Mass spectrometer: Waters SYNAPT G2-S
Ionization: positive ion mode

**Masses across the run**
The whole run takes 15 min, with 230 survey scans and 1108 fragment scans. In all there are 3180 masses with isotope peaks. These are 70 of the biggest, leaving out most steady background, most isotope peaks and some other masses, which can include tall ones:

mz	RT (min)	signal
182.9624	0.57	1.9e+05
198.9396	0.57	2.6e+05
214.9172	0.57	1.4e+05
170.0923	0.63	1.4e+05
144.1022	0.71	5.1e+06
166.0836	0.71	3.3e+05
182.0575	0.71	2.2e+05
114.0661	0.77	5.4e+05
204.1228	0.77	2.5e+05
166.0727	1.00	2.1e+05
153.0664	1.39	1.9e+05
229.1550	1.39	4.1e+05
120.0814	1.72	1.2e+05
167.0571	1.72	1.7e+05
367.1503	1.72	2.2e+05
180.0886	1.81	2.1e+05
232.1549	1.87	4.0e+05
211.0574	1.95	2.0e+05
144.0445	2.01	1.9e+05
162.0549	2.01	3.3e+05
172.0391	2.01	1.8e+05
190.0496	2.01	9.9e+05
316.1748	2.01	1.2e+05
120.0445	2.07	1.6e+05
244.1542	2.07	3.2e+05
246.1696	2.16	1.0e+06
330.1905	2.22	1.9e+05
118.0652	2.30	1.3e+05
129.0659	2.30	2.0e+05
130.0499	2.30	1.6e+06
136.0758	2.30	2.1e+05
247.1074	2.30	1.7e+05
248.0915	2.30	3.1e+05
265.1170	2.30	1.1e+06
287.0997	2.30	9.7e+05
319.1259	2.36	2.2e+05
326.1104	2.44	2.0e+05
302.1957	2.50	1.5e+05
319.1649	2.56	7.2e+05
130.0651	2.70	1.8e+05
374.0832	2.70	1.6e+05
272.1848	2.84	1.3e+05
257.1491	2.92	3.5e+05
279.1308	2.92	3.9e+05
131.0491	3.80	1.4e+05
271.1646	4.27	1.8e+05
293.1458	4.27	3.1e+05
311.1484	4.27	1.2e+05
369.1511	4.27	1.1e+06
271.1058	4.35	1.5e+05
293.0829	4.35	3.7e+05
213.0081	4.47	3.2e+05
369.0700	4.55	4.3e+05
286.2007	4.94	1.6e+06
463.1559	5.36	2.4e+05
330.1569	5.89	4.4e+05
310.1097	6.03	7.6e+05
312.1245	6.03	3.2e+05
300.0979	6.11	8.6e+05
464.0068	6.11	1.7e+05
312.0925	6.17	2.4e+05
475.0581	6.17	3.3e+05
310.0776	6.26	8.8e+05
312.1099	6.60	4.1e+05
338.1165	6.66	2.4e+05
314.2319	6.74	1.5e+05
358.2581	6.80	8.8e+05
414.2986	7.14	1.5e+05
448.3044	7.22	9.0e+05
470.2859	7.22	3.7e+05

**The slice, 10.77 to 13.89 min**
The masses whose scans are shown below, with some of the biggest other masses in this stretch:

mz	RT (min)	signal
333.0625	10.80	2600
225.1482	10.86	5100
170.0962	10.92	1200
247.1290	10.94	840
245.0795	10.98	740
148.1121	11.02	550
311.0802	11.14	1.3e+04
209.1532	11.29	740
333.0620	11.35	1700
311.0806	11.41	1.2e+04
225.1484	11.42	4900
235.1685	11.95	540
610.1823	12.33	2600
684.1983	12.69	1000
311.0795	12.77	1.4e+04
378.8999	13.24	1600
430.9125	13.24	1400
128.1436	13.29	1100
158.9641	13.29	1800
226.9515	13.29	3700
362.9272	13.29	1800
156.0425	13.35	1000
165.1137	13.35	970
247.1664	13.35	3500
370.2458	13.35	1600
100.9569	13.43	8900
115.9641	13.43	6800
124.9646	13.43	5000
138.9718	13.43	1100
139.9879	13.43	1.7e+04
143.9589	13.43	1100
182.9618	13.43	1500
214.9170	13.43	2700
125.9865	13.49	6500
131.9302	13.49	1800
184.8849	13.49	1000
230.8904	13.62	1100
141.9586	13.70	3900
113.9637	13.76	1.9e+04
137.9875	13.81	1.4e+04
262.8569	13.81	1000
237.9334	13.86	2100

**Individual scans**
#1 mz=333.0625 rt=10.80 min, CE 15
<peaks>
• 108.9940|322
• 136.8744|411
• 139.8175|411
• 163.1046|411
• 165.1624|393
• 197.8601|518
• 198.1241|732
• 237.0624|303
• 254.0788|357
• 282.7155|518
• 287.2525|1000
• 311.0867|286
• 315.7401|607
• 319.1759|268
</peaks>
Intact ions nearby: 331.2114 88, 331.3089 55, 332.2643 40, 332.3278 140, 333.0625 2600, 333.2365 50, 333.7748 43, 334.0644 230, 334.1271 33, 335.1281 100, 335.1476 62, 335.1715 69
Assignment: The ion is C12H14N4NaO4S+. Another ion of the same compound would help confirm this. Much of the strong signal is not assigned to this ion.

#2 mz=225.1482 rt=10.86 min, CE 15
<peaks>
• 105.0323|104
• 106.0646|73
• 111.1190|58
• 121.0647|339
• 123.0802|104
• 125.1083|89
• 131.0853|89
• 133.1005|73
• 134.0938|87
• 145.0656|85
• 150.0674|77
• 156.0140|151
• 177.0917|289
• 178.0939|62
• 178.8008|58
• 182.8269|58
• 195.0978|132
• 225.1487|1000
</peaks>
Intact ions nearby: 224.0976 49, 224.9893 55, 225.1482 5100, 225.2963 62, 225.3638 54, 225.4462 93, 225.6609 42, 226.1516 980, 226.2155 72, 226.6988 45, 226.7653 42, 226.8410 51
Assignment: Ion formula probably C13H21O3+. A better scan would help confirm this. (p = 0.83).
Peak formulas, by exact mass:
- 225.1487 C13H21O3+ (precursor)
- 177.0917 C11H13O2+
- 145.0656 C10H9O+
- 133.1005 C10H13+ (loss of C3H8O3)
- 131.0853 C10H11+
- 123.0802 C8H11O+
- 121.0647 C8H9O+
- 105.0323 C7H5O+

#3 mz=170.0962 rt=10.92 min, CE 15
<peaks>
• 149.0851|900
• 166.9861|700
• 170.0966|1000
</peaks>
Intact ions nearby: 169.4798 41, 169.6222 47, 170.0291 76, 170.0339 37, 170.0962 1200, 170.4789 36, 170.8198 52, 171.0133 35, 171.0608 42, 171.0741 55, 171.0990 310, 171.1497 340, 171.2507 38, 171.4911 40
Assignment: Ion formula probably C12H12N+. A better scan would help confirm this.

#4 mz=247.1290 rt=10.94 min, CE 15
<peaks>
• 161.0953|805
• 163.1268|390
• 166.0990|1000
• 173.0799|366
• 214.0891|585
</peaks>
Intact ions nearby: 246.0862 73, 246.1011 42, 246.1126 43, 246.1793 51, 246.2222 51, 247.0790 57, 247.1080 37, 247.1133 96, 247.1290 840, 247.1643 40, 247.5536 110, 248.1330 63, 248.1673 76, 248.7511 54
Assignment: Ion formula probably C13H20NaO3+. Another ion of the same compound would help confirm this. (p = 0.62).
Peak formulas, by exact mass:
- 161.0953 C11H13O+

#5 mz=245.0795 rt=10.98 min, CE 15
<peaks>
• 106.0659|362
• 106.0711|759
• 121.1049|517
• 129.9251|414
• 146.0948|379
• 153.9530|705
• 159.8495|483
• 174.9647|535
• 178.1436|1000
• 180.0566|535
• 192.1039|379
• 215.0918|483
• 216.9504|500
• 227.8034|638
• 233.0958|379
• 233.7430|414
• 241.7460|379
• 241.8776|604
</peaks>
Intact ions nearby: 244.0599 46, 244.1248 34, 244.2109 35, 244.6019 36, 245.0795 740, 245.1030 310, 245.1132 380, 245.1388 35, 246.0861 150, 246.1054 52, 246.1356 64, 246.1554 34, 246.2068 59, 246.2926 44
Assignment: Small ions: 106.0659 C7H8N+. The spectrum may be mixed.

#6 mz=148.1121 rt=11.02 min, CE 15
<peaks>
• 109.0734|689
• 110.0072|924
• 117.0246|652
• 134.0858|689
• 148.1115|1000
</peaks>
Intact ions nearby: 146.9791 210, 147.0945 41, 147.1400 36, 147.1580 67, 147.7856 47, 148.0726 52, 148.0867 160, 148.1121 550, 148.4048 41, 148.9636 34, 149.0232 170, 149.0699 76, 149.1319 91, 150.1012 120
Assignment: Ion formula probably C10H14N+. Much of the strong signal is not assigned to this ion. The spectrum may be mixed.

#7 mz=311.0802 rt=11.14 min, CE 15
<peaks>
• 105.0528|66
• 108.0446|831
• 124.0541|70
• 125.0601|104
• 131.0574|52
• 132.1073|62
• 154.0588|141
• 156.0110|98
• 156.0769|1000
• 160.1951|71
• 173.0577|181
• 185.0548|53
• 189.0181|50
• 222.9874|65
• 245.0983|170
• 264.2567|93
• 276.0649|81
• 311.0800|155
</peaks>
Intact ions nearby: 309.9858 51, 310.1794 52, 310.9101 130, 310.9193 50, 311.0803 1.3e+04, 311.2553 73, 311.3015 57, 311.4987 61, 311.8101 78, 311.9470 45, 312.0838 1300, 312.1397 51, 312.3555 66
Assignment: [M+H]+ of C12H14N4O4S; best candidate, uncertain: Sulfadimethoxine, COc1cc(NS(=O)(=O)c2ccc(N)cc2)nc(OC)n1. (p = 0.61). Likely class: Benzene and substituted derivatives.
Peak formulas, by exact mass:
- 311.0800 C12H15N4O4S+ (precursor)
- 185.0548 C7H9N2O4+
- 156.0769 C6H10N3O2+
- 156.0110 C6H6NO2S+
- 125.0601 C7H9O2+
- 108.0446 C6H6NO+
Possible structures for C12H14N4O4S [M+H]+ (probability):
- Sulfadimethoxine, COc1cc(NS(=O)(=O)c2ccc(N)cc2)nc(OC)n1: 0.61
- Sulfadoxine, COc1ncnc(NS(=O)(=O)c2ccc(N)cc2)c1OC: 0.13
- sulphamoprine, COc1cc(OC)nc(NS(=O)(=O)c2ccc(N)cc2)n1: 0.07
- other: 0.19

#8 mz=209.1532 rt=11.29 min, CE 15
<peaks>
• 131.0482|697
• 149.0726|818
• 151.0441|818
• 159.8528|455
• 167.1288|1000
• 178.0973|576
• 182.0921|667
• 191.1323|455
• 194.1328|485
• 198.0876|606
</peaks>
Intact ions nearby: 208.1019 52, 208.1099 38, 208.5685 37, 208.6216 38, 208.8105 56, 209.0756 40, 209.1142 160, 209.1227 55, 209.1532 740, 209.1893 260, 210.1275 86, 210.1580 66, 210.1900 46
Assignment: Ion formula probably C13H21O2+. A better scan would help confirm this. Much of the strong signal is not assigned to this ion. The spectrum may be mixed.

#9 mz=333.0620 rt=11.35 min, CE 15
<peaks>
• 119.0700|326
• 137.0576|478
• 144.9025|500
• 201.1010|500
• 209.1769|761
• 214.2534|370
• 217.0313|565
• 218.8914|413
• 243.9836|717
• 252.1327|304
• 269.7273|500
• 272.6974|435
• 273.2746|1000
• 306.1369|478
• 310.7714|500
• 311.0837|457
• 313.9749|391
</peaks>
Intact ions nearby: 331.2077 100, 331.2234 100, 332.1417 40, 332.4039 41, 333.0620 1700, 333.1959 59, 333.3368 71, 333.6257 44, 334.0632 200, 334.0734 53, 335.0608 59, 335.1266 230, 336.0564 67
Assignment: The ion is C12H14N4NaO4S+. Another ion of the same compound would help confirm this. Much of the strong signal is not assigned to this ion.

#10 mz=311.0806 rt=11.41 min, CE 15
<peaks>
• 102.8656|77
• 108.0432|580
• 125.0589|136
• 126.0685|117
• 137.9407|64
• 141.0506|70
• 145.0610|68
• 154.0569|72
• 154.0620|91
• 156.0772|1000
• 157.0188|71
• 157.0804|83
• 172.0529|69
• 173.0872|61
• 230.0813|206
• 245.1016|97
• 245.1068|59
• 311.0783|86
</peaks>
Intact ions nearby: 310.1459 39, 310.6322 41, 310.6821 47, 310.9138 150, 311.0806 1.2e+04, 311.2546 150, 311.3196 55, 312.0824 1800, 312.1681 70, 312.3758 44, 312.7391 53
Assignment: Likely Sulfadimethoxine, COc1cc(NS(=O)(=O)c2ccc(N)cc2)nc(OC)n1 (C12H14N4O4S, [M+H]+). (p = 0.75). Likely class: Benzene and substituted derivatives.
Peak formulas, by exact mass:
- 311.0783 C12H15N4O4S+ (precursor)
- 245.1016 C12H13N4O2+ (loss of H2O2S)
- 172.0529 C6H10N3OS+
- 157.0188 C4H5N4OS+
- 156.0772 C6H10N3O2+
- 154.0620 C6H8N3O2+
- 145.0610 C5H9N2O3+
- 125.0589 C7H9O2+
Possible structures for C12H14N4O4S [M+H]+ (probability):
- Sulfadimethoxine, COc1cc(NS(=O)(=O)c2ccc(N)cc2)nc(OC)n1: 0.75
- sulphamoprine, COc1cc(OC)nc(NS(=O)(=O)c2ccc(N)cc2)n1: 0.12
- Sulfadoxine, COc1ncnc(NS(=O)(=O)c2ccc(N)cc2)c1OC: 0.09
- other: 0.04

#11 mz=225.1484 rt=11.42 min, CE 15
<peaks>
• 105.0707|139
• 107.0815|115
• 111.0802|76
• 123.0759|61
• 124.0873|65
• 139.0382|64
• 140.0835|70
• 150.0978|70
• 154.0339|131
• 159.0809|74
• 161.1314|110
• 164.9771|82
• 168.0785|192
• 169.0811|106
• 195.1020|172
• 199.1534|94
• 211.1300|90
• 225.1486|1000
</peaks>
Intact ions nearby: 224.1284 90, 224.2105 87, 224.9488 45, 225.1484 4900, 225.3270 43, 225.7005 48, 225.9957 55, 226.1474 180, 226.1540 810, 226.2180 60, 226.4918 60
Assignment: The ion is C13H21O3+. (p = 0.94).
Peak formulas, by exact mass:
- 225.1486 C13H21O3+ (precursor)
- 195.1020 C11H15O3+ (loss of C2H6)
- 161.1314 C12H17+ (loss of CH2O2 + H2O)
- 159.0809 C11H11O+
- 139.0382 C7H7O3+ (loss of C6H14)
- 111.0802 C7H11O+
- 105.0707 C8H9+
Possible structures for C13H20O3 [M+H]+ (probability):
- Methyl jasmonate, CCC=CCC1C(=O)CCC1CC(=O)OC: 0.16
- butyl 2-formylbicyclo[2.2.1]heptane-2-carboxylate, CCCCOC(=O)C1(C=O)CC2CCC1C2: 0.03
- other: 0.81

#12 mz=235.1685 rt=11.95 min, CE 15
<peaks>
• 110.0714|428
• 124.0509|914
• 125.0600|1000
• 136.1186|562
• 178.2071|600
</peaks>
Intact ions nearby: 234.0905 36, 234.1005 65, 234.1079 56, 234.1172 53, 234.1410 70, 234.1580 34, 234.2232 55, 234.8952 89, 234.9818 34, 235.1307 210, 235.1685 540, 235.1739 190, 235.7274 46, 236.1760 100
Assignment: Ion formula probably C15H23O2+. (p = 0.61) The spectrum may be mixed.
Peak formulas, by exact mass:
- 125.0600 C7H9O2+

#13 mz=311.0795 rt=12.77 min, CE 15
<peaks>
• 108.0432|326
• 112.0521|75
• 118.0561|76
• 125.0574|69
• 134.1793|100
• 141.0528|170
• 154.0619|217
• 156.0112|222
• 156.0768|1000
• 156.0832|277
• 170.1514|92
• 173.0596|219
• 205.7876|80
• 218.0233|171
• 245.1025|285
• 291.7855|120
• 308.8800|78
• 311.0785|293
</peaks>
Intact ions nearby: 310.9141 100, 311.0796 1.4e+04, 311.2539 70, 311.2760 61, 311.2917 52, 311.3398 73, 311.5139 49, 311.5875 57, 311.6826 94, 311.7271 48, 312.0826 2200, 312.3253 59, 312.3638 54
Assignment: Likely Sulfadimethoxine, COc1cc(NS(=O)(=O)c2ccc(N)cc2)nc(OC)n1 (C12H14N4O4S, [M+H]+). (p = 0.75). Likely class: Benzene and substituted derivatives.
Peak formulas, by exact mass:
- 311.0785 C12H15N4O4S+ (precursor)
- 245.1025 C12H13N4O2+ (loss of H2O2S)
- 218.0233 C6H8N3O4S+ (loss of C6H7N)
- 156.0768 C6H10N3O2+
- 156.0112 C6H6NO2S+
- 154.0619 C6H8N3O2+
Possible structures for C12H14N4O4S [M+H]+ (probability):
- Sulfadimethoxine, COc1cc(NS(=O)(=O)c2ccc(N)cc2)nc(OC)n1: 0.75
- sulphamoprine, COc1cc(OC)nc(NS(=O)(=O)c2ccc(N)cc2)n1: 0.14
- Sulfadoxine, COc1ncnc(NS(=O)(=O)c2ccc(N)cc2)c1OC: 0.07
- other: 0.04

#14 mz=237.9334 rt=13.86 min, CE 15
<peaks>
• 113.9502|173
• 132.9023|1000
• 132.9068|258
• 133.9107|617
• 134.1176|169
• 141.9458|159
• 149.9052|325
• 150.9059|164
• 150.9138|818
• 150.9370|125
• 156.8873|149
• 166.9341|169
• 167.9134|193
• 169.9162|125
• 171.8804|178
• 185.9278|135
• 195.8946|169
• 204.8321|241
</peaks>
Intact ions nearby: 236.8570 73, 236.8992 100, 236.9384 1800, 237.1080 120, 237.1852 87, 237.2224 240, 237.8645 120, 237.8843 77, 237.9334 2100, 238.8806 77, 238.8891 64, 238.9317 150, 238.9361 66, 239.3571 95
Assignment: No annotation.

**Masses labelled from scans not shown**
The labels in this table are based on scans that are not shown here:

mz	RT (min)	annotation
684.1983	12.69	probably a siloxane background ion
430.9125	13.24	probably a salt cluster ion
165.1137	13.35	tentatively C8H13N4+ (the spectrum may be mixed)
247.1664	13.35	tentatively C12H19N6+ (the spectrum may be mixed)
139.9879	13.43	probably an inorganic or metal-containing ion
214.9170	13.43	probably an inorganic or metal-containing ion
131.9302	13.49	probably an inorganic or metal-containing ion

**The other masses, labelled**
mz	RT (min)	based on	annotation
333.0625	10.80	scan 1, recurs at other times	probably C12H14N4NaO4S+ (the spectrum may be mixed) (perhaps background, or a peak's tail)
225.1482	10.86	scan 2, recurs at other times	tentatively C13H21O3+ (perhaps background, or a peak's tail)
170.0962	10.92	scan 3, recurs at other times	tentatively C12H12N+ (perhaps background, or a peak's tail)
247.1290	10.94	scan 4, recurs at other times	tentatively C13H20NaO3+ (perhaps background, or a peak's tail)
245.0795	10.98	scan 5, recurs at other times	not assigned (perhaps background, or a peak's tail)
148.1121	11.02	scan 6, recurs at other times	tentatively C10H14N+ (the spectrum may be mixed) (perhaps background, or a peak's tail)
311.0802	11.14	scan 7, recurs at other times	tentatively Sulfadimethoxine, C12H14N4O4S [M+H]+, often an added standard (perhaps background, or a peak's tail)
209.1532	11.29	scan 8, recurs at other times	tentatively C13H21O2+ (the spectrum may be mixed) (perhaps background, or a peak's tail)
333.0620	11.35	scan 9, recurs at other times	probably C12H14N4NaO4S+ (the spectrum may be mixed) (perhaps background, or a peak's tail)
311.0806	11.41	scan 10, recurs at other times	likely Sulfadimethoxine, C12H14N4O4S [M+H]+, often an added standard (perhaps background, or a peak's tail)
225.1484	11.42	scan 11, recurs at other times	C13H21O3+ (perhaps background, or a peak's tail)
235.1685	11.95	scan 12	tentatively C15H23O2+ (the spectrum may be mixed)
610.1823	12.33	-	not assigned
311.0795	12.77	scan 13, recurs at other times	likely Sulfadimethoxine, C12H14N4O4S [M+H]+, often an added standard (perhaps background, or a peak's tail)
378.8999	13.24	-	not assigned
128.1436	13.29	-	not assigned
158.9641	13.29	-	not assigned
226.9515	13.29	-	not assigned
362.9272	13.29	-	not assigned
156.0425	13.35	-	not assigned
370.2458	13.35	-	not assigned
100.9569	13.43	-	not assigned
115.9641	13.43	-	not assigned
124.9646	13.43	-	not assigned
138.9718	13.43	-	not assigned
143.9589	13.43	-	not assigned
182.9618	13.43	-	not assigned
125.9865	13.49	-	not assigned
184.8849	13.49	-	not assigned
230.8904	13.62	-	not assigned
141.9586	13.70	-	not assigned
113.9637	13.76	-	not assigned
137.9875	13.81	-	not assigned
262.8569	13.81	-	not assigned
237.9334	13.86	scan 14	not assigned